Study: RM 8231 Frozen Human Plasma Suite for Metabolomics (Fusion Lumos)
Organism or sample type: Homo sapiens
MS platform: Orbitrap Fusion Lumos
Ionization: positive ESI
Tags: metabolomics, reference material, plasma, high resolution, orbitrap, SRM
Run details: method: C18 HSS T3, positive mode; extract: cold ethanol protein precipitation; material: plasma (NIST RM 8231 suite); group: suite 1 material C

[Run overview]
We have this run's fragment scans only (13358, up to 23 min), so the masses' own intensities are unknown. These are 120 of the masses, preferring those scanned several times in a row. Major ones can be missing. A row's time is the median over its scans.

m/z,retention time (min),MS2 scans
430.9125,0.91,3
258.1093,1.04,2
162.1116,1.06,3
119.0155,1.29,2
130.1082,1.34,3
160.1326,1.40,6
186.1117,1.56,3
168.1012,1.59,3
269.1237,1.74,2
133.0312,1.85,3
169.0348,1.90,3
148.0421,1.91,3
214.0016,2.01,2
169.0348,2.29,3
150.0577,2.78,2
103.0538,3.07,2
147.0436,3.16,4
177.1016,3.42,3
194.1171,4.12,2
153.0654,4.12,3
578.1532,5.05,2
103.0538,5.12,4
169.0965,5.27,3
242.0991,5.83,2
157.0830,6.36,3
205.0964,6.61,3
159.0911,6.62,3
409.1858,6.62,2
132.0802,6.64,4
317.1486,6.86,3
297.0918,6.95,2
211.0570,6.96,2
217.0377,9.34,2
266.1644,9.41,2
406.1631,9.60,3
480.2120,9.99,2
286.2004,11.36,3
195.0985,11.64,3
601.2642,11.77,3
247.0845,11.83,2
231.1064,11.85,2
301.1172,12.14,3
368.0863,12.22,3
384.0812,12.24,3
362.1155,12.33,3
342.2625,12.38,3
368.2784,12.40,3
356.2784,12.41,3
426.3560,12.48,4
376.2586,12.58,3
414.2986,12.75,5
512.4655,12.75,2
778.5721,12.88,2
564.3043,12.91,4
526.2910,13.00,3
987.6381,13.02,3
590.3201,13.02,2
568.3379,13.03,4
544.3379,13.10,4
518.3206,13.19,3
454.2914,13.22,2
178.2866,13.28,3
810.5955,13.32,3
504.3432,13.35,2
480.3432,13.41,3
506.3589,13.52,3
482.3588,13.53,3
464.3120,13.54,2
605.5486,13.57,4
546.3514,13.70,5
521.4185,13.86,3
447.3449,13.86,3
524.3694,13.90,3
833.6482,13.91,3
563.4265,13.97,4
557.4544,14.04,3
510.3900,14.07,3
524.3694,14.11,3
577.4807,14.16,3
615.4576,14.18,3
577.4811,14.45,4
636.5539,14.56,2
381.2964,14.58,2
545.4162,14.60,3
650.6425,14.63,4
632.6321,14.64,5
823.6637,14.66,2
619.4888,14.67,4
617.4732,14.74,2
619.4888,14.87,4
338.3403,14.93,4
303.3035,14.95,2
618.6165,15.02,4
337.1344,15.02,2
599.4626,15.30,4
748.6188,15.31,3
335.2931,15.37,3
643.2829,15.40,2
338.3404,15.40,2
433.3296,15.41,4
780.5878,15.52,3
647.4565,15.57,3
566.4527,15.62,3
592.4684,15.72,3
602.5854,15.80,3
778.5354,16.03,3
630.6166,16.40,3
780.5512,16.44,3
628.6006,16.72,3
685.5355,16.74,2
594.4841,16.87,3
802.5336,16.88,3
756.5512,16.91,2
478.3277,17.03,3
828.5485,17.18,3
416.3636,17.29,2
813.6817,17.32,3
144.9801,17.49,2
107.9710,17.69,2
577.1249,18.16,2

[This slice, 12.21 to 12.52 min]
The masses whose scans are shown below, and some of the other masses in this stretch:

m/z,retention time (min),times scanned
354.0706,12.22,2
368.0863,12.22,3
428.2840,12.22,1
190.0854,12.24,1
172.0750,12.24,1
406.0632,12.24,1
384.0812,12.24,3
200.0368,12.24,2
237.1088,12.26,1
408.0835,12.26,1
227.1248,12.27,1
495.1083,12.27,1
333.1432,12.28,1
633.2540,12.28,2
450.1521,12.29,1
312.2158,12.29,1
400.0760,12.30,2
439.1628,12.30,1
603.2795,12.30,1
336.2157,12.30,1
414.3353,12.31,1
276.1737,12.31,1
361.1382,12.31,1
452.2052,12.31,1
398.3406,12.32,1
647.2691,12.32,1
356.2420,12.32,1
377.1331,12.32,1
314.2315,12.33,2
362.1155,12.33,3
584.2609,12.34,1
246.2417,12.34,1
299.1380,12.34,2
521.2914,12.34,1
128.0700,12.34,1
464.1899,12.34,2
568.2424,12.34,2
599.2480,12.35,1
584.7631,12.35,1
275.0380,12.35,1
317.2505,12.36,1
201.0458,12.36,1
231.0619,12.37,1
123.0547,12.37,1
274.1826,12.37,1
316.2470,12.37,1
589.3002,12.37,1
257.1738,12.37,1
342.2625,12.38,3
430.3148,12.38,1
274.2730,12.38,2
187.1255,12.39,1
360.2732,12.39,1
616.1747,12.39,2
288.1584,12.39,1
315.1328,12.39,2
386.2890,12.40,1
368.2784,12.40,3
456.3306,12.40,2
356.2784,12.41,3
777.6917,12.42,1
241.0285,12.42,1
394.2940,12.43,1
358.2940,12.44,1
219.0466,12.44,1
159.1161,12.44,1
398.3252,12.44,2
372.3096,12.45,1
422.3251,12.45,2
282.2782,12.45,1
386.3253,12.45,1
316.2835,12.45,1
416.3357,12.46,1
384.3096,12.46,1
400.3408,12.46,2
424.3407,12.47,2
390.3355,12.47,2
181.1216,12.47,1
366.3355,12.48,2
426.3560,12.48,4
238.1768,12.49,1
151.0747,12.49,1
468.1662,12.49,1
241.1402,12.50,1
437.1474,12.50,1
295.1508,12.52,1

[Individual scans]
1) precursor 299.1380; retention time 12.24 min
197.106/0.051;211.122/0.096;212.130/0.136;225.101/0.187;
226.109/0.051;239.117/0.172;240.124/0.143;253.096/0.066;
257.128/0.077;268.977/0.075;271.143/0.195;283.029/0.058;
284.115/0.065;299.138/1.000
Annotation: Ion formula C17H19N2O3+; adduct and structure open. Possibly formed in the source.
Peak assignments:
  299.138: C17H19N2O3+ (precursor)
  271.143: C16H19N2O2+ loss of CO
  257.128: C15H17N2O2+ loss of C2H2O
  253.096: C15H13N2O2+ loss of C2H6O
  240.124: C15H16N2O+•
  239.117: C15H15N2O+ loss of C2H4O2
  226.109: C14H14N2O+•
  225.101: C14H13N2O+ loss of C3H6O2
  212.130: C14H16N2+•
  211.122: C14H15N2+ loss of C3H4O3
  197.106: C13H13N2+

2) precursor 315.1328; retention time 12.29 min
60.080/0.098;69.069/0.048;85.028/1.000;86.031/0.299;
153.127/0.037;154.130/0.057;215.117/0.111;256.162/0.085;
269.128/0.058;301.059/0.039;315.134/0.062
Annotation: Ion formula C17H19N2O4+; adduct and structure open.
Peak assignments:
  315.134: C17H19N2O4+ (precursor)
  269.128: C16H17N2O2+ loss of CH2O2
  215.117: C13H15N2O+
  85.028: C4H5O2+
  69.069: C5H9+
  60.080: C3H10N+

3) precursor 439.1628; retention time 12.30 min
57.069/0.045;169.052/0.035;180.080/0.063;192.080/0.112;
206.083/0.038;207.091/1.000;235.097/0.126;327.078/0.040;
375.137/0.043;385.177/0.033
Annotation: [M+H]+ of C22H23ClN6O2; a weak lead is CC(O)CCc1nc(Cl)c(CO)n1Cc1ccc(-c2ccccc2-c2nn[nH]n2)cc1 or something close to it.
Chance of each structure for C22H23ClN6O2 [M+H]+:
  CC(O)CCc1nc(Cl)c(CO)n1Cc1ccc(-c2ccccc2-c2nn[nH]n2)cc1: 41%
  CCCC(O)c1nc(Cl)c(CO)n1Cc1ccc(-c2ccccc2-c2nn[nH]n2)cc1: 6%
  not listed: 53%
Peak assignments:
  235.097: C14H11N4+
  207.091: C14H11N2+
  192.080: C14H10N+
  180.080: C13H10N+
  57.069: C4H9+

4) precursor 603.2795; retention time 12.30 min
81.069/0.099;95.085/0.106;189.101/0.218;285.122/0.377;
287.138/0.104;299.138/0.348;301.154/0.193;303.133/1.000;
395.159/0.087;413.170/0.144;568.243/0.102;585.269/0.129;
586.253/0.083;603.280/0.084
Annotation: C33H39N4O7+; most likely C33H38N4O7 as [M+H]+. No structure assigned. Likely class: Tetrapyrroles and derivatives.
Chance of each structure for C33H38N4O7 [M+H]+:
  CCC1=C(C)C(=CC2=NC(=Cc3[nH]c(C=C4NC(=O)C(C)=C4CCO)c(C)c3CCC(=O)O)C(CCC(=O)O)=C2C)NC1=O: 10%
  not listed: 90%
Peak assignments:
  603.280: C33H39N4O7+ (precursor)
  413.170: C25H23N3O3+•
  301.154: C17H21N2O3+
  299.138: C17H19N2O3+
  287.138: C16H19N2O3+
  285.122: C16H17N2O3+
  189.101: C11H13N2O+
  95.085: C7H11+
  81.069: C6H9+

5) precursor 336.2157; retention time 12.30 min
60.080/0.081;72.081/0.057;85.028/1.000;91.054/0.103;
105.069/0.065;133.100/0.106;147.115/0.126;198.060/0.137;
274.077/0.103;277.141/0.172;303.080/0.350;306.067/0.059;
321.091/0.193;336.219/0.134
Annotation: Ion formula C19H30NO4+; adduct and structure open.
Peak assignments:
  336.219: C19H30NO4+ (precursor)
  147.115: C11H15+
  133.100: C10H13+
  105.069: C8H9+
  91.054: C7H7+
  85.028: C4H5O2+
  72.081: C4H10N+
  60.080: C3H10N+

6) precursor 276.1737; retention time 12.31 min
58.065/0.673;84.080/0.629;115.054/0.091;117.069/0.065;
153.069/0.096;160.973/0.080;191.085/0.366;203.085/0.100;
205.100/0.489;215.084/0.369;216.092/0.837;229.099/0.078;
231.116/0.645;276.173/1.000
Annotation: [M+H]+ of C20H21N, probably cyclobenzaprine, CN(C)CCC=C1c2ccccc2C=Cc2ccccc21. Likely class: Dibenzocycloheptenes.
Chance of each structure for C20H21N [M+H]+:
  cyclobenzaprine, CN(C)CCC=C1c2ccccc2C=Cc2ccccc21: 76%
  not listed: 24%
Peak assignments:
  276.173: C20H22N+ (precursor)
  231.116: C18H15+ loss of C2H7N
  216.092: C17H12+•
  205.100: C16H13+ loss of C4H9N
  191.085: C15H11+ loss of C5H11N
  153.069: C12H9+
  117.069: C9H9+
  115.054: C9H7+
  84.080: C5H10N+
  58.065: C3H8N+ dimethyliminium

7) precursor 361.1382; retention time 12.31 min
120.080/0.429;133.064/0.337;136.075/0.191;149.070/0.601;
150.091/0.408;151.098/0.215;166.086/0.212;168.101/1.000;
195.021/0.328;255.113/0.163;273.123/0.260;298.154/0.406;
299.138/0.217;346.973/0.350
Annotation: Best ion formula, uncertain: C18H21N2O6+.
Peak assignments:
  299.138: C17H19N2O3+ loss of CH2O3
  168.101: C9H14NO2+
  166.086: C9H12NO2+
  151.098: C9H13NO+•
  150.091: C9H12NO+
  149.070: C8H9N2O+
  136.075: C8H10NO+
  133.064: C9H9O+
  120.080: C8H10N+

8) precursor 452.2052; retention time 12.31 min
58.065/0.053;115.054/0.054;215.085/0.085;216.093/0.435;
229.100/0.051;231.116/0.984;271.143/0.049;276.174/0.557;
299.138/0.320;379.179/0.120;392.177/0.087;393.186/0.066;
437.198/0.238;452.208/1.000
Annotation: Losses from the precursor: C6H8O6 to 276.174. Small ions: 115.054 C9H7+, 58.065 C3H8N+.

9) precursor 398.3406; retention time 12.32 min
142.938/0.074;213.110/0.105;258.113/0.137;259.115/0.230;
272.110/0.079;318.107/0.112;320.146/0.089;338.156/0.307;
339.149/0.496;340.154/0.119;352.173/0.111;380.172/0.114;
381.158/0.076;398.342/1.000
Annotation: Unassigned.

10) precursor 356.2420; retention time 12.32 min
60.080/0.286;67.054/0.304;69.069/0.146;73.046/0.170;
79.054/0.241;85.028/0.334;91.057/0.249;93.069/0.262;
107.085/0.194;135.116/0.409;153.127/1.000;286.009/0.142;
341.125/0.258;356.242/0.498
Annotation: C19H34NO5+; most likely C19H33NO5 as [M+H]+. No structure assigned.
Peak assignments:
  356.242: C19H34NO5+ (precursor)
  153.127: C10H17O+
  135.116: C10H15+
  107.085: C8H11+
  93.069: C7H9+
  85.028: C4H5O2+
  79.054: C6H7+
  69.069: C5H9+
  67.054: C5H7+
  60.080: C3H10N+

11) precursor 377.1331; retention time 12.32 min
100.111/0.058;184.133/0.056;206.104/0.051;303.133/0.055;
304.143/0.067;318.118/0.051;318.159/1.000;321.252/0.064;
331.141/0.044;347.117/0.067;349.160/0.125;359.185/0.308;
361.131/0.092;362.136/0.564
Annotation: Best ion formula, uncertain: C18H21N2O7+. This scan alone may not settle the call.

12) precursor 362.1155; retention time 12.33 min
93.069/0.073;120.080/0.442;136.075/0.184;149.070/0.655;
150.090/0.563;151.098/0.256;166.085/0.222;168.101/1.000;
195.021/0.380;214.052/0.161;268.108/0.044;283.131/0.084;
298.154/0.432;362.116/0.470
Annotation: [M+H]+ of C17H19N3O4S. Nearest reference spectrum Omeprazole sulfone, COc1ccc2[nH]c(S(=O)(=O)Cc3ncc(C)c(OC)c3C)nc2c1; the fit is partial, so an isomer is as likely. Class: Benzimidazoles.
Peak assignments:
  362.116: C17H20N3O4S+ (precursor)
  298.154: C17H20N3O2+ loss of O2S
  214.052: C9H12NO3S+
  168.101: C9H14NO2+
  166.085: C9H12NO2+
  151.098: C9H13NO+•
  150.090: C9H12NO+
  149.070: C8H9N2O+
  136.075: C8H10NO+
  120.080: C8H10N+
  93.069: C7H9+

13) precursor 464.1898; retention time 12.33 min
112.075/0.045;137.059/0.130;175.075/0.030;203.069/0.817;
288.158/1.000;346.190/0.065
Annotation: Ion formula C23H30NO9+; adduct and structure open. Likely class: Organooxygen compounds.
Peak assignments:
  288.158: C17H22NO3+
  203.069: C12H11O3+
  137.059: C8H9O2+
  112.075: C6H10NO+

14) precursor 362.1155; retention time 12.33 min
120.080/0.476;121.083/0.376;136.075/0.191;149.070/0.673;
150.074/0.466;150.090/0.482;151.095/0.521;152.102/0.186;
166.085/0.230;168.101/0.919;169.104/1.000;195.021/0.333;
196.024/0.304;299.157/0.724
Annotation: Ion formula C17H20N3O4S+; adduct and structure open. Likely class: Benzimidazoles.
Peak assignments:
  168.101: C9H14NO2+
  166.085: C9H12NO2+
  150.090: C9H12NO+
  149.070: C8H9N2O+
  136.075: C8H10NO+
  120.080: C8H10N+

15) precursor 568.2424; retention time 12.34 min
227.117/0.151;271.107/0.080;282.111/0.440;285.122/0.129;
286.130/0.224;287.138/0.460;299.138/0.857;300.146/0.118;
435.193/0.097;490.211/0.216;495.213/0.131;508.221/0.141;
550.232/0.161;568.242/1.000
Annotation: C33H34N3O6+; most likely C33H33N3O6 as [M+H]+. No structure assigned. Likely class: Tetrapyrroles and derivatives.
Peak assignments:
  568.242: C33H34N3O6+ (precursor)
  495.213: C32H31O5+ loss of CH3N3O
  435.193: C30H27O3+
  300.146: C17H20N2O3+•
  299.138: C17H19N2O3+
  287.138: C16H19N2O3+
  286.130: C16H18N2O3+•
  285.122: C16H17N2O3+
  282.111: C17H16NO3+
  227.117: C14H15N2O+

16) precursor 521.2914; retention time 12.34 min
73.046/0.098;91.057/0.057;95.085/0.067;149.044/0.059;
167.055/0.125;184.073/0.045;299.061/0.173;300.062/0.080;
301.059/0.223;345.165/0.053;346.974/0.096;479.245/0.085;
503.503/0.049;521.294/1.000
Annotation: Small ions: 149.044 C5H9O5+, 95.085 C7H11+.

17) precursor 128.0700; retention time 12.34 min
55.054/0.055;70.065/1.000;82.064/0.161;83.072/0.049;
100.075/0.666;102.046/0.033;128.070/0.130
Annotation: Ion formula C6H10NO2+; adduct and structure open. Possibly formed in the source.
Peak assignments:
  128.070: C6H10NO2+ (precursor)
  100.075: C5H10NO+ loss of CO
  82.064: C5H8N+ loss of CH2O2
  70.065: C4H8N+ loss of C2H2O2
  55.054: C4H7+ loss of C2H3NO2

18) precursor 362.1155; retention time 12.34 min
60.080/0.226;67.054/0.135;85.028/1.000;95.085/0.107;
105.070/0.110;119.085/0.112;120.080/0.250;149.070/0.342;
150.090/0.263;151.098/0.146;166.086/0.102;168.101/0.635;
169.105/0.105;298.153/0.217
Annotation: [M+H]+ of C17H19N3O4S; best candidate, uncertain: Omeprazole sulfone, COc1ccc2nc(S(=O)(=O)Cc3ncc(C)c(OC)c3C)[nH]c2c1.
Chance of each structure for C17H19N3O4S [M+H]+:
  Omeprazole sulfone, COc1ccc2nc(S(=O)(=O)Cc3ncc(C)c(OC)c3C)[nH]c2c1: 52%
  COc1ccc2[nH]c(S(=O)Cc3ncc(C)c(OC)c3C)nc2c1O: 4%
  not listed: 44%
Peak assignments:
  298.153: C17H20N3O2+ loss of O2S
  168.101: C9H14NO2+
  166.086: C9H12NO2+
  151.098: C9H13NO+•
  150.090: C9H12NO+
  149.070: C8H9N2O+
  120.080: C8H10N+
  119.085: C9H11+
  105.070: C8H9+
  95.085: C7H11+
  85.028: C4H5O2+
  67.054: C5H7+
  60.080: C3H10N+

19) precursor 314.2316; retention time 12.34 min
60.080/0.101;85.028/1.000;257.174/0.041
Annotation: Ion formula C17H32NO4+; adduct and structure open. Likely class: Fatty Acyls.
Peak assignments:
  85.028: C4H5O2+
  60.080: C3H10N+

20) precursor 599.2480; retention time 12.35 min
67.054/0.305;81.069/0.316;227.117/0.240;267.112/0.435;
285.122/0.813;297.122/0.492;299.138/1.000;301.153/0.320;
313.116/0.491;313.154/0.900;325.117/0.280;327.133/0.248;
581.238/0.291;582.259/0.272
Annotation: C33H35N4O7+; most likely C33H34N4O7 as [M+H]+. No structure assigned. Likely class: Tetrapyrroles and derivatives.
Peak assignments:
  313.116: C17H17N2O4+
  301.153: C17H21N2O3+
  299.138: C17H19N2O3+
  297.122: C17H17N2O3+
  285.122: C16H17N2O3+
  267.112: C16H15N2O2+
  227.117: C14H15N2O+
  81.069: C6H9+
  67.054: C5H7+

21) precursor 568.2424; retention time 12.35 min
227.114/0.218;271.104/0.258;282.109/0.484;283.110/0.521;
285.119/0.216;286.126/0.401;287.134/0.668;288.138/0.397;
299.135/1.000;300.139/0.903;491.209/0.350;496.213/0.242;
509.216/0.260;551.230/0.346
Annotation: C33H34N3O6+; most likely C33H33N3O6 as [M+H]+. No structure assigned. This scan alone may not settle the call.
Peak assignments:
  509.216: C32H31NO5+•
  299.135: C14H21NO6+•
  287.134: C13H21NO6+•
  286.126: C13H20NO6+
  285.119: C13H19NO6+•
  283.110: C21H15O+
  271.104: C12H17NO6+•
  227.114: C11H17NO4+•

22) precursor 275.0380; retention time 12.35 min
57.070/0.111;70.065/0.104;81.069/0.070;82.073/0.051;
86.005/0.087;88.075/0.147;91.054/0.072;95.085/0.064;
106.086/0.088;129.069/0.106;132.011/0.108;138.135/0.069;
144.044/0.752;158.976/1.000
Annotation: Small ions: 129.069 C10H9+, 91.054 C7H7+, 70.065 C4H8N+, 57.070 C4H9+.

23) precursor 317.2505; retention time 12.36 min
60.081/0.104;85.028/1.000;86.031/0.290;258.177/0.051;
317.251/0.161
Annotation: Ion formula C17H34NO4+; adduct and structure open. Likely class: Fatty Acyls. The selected precursor is its M+1 isotope peak.

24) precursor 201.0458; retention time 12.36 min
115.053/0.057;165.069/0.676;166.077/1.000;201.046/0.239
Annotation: Ion formula C13H10Cl+; adduct and structure open. Likely class: Benzene and substituted derivatives.
Peak assignments:
  201.046: C13H10Cl+ (precursor)
  166.077: C13H10+•
  165.069: C13H9+ loss of HCl
  115.053: C9H7+ loss of C4H3Cl

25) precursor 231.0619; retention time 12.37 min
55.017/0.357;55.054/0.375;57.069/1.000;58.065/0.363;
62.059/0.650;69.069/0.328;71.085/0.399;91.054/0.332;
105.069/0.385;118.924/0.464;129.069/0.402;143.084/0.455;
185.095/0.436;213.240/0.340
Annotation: Best ion formula, uncertain: C11H12NaO4+.
Peak assignments:
  129.069: C10H9+
  105.069: C8H9+
  91.054: C7H7+
  69.069: C5H9+
  57.069: C4H9+
  55.054: C4H7+
  55.017: C3H3O+

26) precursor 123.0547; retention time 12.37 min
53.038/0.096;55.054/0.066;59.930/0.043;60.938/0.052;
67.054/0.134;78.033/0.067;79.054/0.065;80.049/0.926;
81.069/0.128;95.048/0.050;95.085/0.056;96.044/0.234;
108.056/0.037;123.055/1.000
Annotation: C6H6N2O, [M+H]+: Nicotinamide or an isomer (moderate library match). NC(=O)c1cccnc1 The spectrum does not separate it from Isonicotinamide (NC(=O)c1ccncc1). Class: Organoheterocyclic compounds > Pyridines and derivatives.
Peak assignments:
  123.055: C6H7N2O+ (precursor)
  96.044: C5H6NO+ loss of HCN
  80.049: C5H6N+ loss of HNCO
  78.033: C5H4N+ loss of CH3NO
  53.038: C4H5+ loss of C2H2N2O

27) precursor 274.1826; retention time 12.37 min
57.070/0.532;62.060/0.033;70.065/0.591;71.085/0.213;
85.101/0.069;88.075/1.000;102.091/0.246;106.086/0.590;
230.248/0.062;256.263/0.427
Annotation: Ranked ion formulas (unconfirmed): C14H28NO2S+ 0.80. If right, neutral C14H27NO2S, [M+H]+. If C14H28NO2S+: peaks explained: 106.086 C4H12NO2+, 102.091 C5H12NO+, 88.075 C4H10NO+, 85.101 C6H13+, 71.085 C5H11+, 70.065 C4H8N+, 57.070 C4H9+.

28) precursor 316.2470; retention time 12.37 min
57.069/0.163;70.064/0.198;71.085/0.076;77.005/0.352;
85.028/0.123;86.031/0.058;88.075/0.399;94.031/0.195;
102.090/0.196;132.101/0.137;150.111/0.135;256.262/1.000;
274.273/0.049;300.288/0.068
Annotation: Ion formula C17H34NO4+; adduct and structure open.
Peak assignments:
  150.111: C6H16NO3+
  85.028: C4H5O2+
  71.085: C5H11+
  57.069: C4H9+

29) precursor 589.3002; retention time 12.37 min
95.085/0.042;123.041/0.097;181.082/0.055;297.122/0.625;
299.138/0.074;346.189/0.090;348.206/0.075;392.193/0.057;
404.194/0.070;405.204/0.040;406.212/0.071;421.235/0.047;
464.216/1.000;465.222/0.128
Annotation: C33H41N4O6+; most likely C33H40N4O6 as [M+H]+. No structure assigned. Likely class: Tetrapyrroles and derivatives.
Peak assignments:
  405.204: C26H29O4+
  404.194: C24H26N3O3+
  392.193: C23H26N3O3+
  348.206: C22H26N3O+
  346.189: C22H24N3O+
  297.122: C17H17N2O3+
  95.085: C7H11+

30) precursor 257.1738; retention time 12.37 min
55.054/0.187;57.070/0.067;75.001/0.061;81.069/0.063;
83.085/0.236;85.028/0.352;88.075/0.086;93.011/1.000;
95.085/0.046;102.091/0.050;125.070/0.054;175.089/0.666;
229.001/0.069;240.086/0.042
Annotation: Small ions: 85.028 C4H5O2+, 83.085 C6H11+, 81.069 C6H9+, 57.070 C4H9+, 55.054 C4H7+.

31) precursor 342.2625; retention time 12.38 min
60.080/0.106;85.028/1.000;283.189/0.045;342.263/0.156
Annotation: CAR 12:1, C19H35NO4, [M+H]+; acylcarnitine by its class-specific fragments.
Peak assignments:
  342.263: C19H36NO4+ (precursor)
  283.189: C16H27O4+ loss of C3H9N
  85.028: C4H5O2+
  60.080: C3H10N+

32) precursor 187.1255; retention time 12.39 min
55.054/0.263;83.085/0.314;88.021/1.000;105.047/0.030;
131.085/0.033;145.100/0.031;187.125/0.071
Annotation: [M+H]+ of C9H18N2S, probably 3-cyclohexyl-1,1-dimethylthiourea, CN(C)C(=S)NC1CCCCC1.
Chance of each structure for C9H18N2S [M+H]+:
  3-cyclohexyl-1,1-dimethylthiourea, CN(C)C(=S)NC1CCCCC1: 76%
  not listed: 24%
Peak assignments:
  187.125: C9H19N2S+ (precursor)
  88.021: C3H6NS+ loss of C6H13N
  83.085: C6H11+
  55.054: C4H7+

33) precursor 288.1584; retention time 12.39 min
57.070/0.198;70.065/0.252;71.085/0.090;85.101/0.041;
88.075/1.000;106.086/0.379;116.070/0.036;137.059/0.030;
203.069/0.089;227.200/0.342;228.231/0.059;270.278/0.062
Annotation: [M+H]+ of C17H21NO3; best candidate, uncertain: Feruperin, COc1cc(C=CC=CC(=O)N2CCCCC2)ccc1O.
Chance of each structure for C17H21NO3 [M+H]+:
  Feruperin, COc1cc(C=CC=CC(=O)N2CCCCC2)ccc1O: 54%
  COc1cc(C=CC=CC(=O)NCC=C(C)C)ccc1O: 4%
  not listed: 42%
Peak assignments:
  203.069: C12H11O3+ loss of C5H11N
  106.086: C4H12NO2+
  88.075: C4H10NO+
  85.101: C6H13+
  71.085: C5H11+
  70.065: C4H8N+
  57.070: C4H9+

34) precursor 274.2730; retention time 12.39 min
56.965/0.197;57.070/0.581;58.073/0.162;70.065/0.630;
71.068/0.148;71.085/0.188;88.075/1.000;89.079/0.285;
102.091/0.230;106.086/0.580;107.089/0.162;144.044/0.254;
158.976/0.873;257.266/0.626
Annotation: Ion formula C16H36NO2+; adduct and structure open.
Peak assignments:
  71.085: C5H11+
  57.070: C4H9+

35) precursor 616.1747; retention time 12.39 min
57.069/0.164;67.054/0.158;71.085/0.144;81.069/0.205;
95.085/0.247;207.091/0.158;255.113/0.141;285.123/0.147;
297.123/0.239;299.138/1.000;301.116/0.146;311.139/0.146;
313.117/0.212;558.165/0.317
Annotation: Small ions: 95.085 C7H11+, 81.069 C6H9+, 71.085 C5H11+, 67.054 C5H7+, 57.069 C4H9+.

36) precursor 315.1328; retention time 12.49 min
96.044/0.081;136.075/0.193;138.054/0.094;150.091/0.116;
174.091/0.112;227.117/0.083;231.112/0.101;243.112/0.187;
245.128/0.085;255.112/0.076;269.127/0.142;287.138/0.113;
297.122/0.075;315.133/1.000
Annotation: C17H19N2O4+; most likely C17H18N2O4 as [M+H]+. No structure assigned.
Peak assignments:
  315.133: C17H19N2O4+ (precursor)
  297.122: C17H17N2O3+ loss of H2O
  287.138: C16H19N2O3+ loss of CO
  269.127: C16H17N2O2+ loss of CH2O2
  245.128: C14H17N2O2+ loss of C3H2O2
  243.112: C14H15N2O2+ loss of C3H4O2
  231.112: C13H15N2O2+ loss of C4H4O2
  227.117: C14H15N2O+ loss of C3H4O3
  174.091: C11H12NO+
  150.091: C9H12NO+
  138.054: C7H8NO2+
  136.075: C8H10NO+
  96.044: C5H6NO+

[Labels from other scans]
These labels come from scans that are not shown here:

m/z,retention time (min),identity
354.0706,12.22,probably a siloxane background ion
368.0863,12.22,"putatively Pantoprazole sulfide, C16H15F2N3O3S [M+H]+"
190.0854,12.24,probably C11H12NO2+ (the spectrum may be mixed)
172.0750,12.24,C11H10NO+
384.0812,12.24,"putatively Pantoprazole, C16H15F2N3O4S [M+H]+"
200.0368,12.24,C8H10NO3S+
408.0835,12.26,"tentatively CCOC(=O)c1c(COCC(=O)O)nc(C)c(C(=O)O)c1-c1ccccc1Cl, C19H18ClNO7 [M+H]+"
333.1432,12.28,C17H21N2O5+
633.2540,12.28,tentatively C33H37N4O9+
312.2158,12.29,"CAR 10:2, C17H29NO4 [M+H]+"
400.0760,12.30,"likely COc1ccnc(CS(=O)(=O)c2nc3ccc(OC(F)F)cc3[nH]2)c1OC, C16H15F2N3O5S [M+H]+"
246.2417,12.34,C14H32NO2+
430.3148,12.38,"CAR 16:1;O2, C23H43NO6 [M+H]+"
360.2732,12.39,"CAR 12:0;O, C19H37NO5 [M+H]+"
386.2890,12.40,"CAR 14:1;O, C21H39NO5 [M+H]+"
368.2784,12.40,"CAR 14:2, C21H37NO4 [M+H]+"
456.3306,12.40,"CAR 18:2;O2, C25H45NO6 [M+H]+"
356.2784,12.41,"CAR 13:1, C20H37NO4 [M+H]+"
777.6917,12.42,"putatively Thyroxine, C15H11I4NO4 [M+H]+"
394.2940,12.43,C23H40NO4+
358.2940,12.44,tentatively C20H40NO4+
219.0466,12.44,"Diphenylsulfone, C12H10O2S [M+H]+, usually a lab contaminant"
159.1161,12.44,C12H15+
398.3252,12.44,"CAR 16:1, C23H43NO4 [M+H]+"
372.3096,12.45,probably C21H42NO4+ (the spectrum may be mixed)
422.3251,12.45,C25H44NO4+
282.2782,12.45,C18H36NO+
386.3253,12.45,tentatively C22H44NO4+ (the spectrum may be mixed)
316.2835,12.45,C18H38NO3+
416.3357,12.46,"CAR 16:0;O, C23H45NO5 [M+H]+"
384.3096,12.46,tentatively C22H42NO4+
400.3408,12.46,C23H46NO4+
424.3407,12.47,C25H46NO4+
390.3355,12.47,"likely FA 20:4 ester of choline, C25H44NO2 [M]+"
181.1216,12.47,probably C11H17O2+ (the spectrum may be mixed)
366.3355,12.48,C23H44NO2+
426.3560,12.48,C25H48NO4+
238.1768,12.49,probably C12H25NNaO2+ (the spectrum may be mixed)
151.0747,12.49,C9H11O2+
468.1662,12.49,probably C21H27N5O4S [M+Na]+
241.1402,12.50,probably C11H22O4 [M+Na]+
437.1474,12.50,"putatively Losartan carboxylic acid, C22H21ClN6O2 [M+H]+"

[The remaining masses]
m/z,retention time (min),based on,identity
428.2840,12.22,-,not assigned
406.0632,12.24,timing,probably [M+Na]+ of the molecule that gives 384.0812 (putatively Pantoprazole)
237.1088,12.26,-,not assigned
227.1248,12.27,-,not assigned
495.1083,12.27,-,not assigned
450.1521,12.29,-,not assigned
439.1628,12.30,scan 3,"tentatively CC(O)CCc1nc(Cl)c(CO)n1Cc1ccc(-c2ccccc2-c2nn[nH]n2)cc1 or an isomer, C22H23ClN6O2 [M+H]+"
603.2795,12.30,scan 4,probably C33H38N4O7 [M+H]+
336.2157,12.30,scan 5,C19H30NO4+
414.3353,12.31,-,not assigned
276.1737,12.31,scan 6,"likely cyclobenzaprine, C20H21N [M+H]+"
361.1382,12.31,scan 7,tentatively C18H21N2O6+
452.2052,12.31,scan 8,not assigned
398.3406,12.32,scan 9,not assigned
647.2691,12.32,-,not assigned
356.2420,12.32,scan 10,probably C19H33NO5 [M+H]+
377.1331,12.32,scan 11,tentatively C18H21N2O7+
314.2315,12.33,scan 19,C17H32NO4+
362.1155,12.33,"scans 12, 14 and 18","tentatively Omeprazole sulfone or an isomer, C17H19N3O4S [M+H]+"
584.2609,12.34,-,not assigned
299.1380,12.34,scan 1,C17H19N2O3+
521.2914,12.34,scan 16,not assigned
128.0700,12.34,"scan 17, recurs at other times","C6H10NO2+ (perhaps background, or a peak's tail)"
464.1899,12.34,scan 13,C23H30NO9+
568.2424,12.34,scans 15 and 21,probably C33H33N3O6 [M+H]+
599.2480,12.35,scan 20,probably C33H34N4O7 [M+H]+
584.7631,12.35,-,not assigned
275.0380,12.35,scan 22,not assigned
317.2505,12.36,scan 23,perhaps an isotope peak of C17H34NO4+
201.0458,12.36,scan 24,C13H10Cl+
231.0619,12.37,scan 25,tentatively C11H12NaO4+
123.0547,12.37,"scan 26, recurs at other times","tentatively Nicotinamide or an isomer, C6H6N2O [M+H]+ (perhaps background, or a peak's tail)"
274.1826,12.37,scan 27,not assigned
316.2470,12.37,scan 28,C17H34NO4+
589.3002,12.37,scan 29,probably C33H40N4O6 [M+H]+
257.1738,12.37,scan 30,not assigned
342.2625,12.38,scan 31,"CAR 12:1, C19H35NO4 [M+H]+"
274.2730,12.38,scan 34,C16H36NO2+
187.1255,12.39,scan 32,"likely 3-cyclohexyl-1,1-dimethylthiourea, C9H18N2S [M+H]+"
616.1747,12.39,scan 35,not assigned
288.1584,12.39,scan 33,"tentatively Feruperin, C17H21NO3 [M+H]+"
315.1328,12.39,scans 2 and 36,probably C17H18N2O4 [M+H]+
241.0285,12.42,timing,"probably [M+Na]+ of the molecule that gives 219.0466 (Diphenylsulfone), usually a lab contaminant"
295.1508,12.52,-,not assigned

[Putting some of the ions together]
- At 12.24 min, 2 masses probably come from one molecule, putatively Pantoprazole (C16H15F2N3O4S): 384.0812 [M+H]+ and 406.0632 [M+Na]+.
- At 12.44 min, 2 masses probably come from one molecule, Diphenylsulfone (C12H10O2S), usually a lab contaminant: 219.0466 [M+H]+ and 241.0285 [M+Na]+.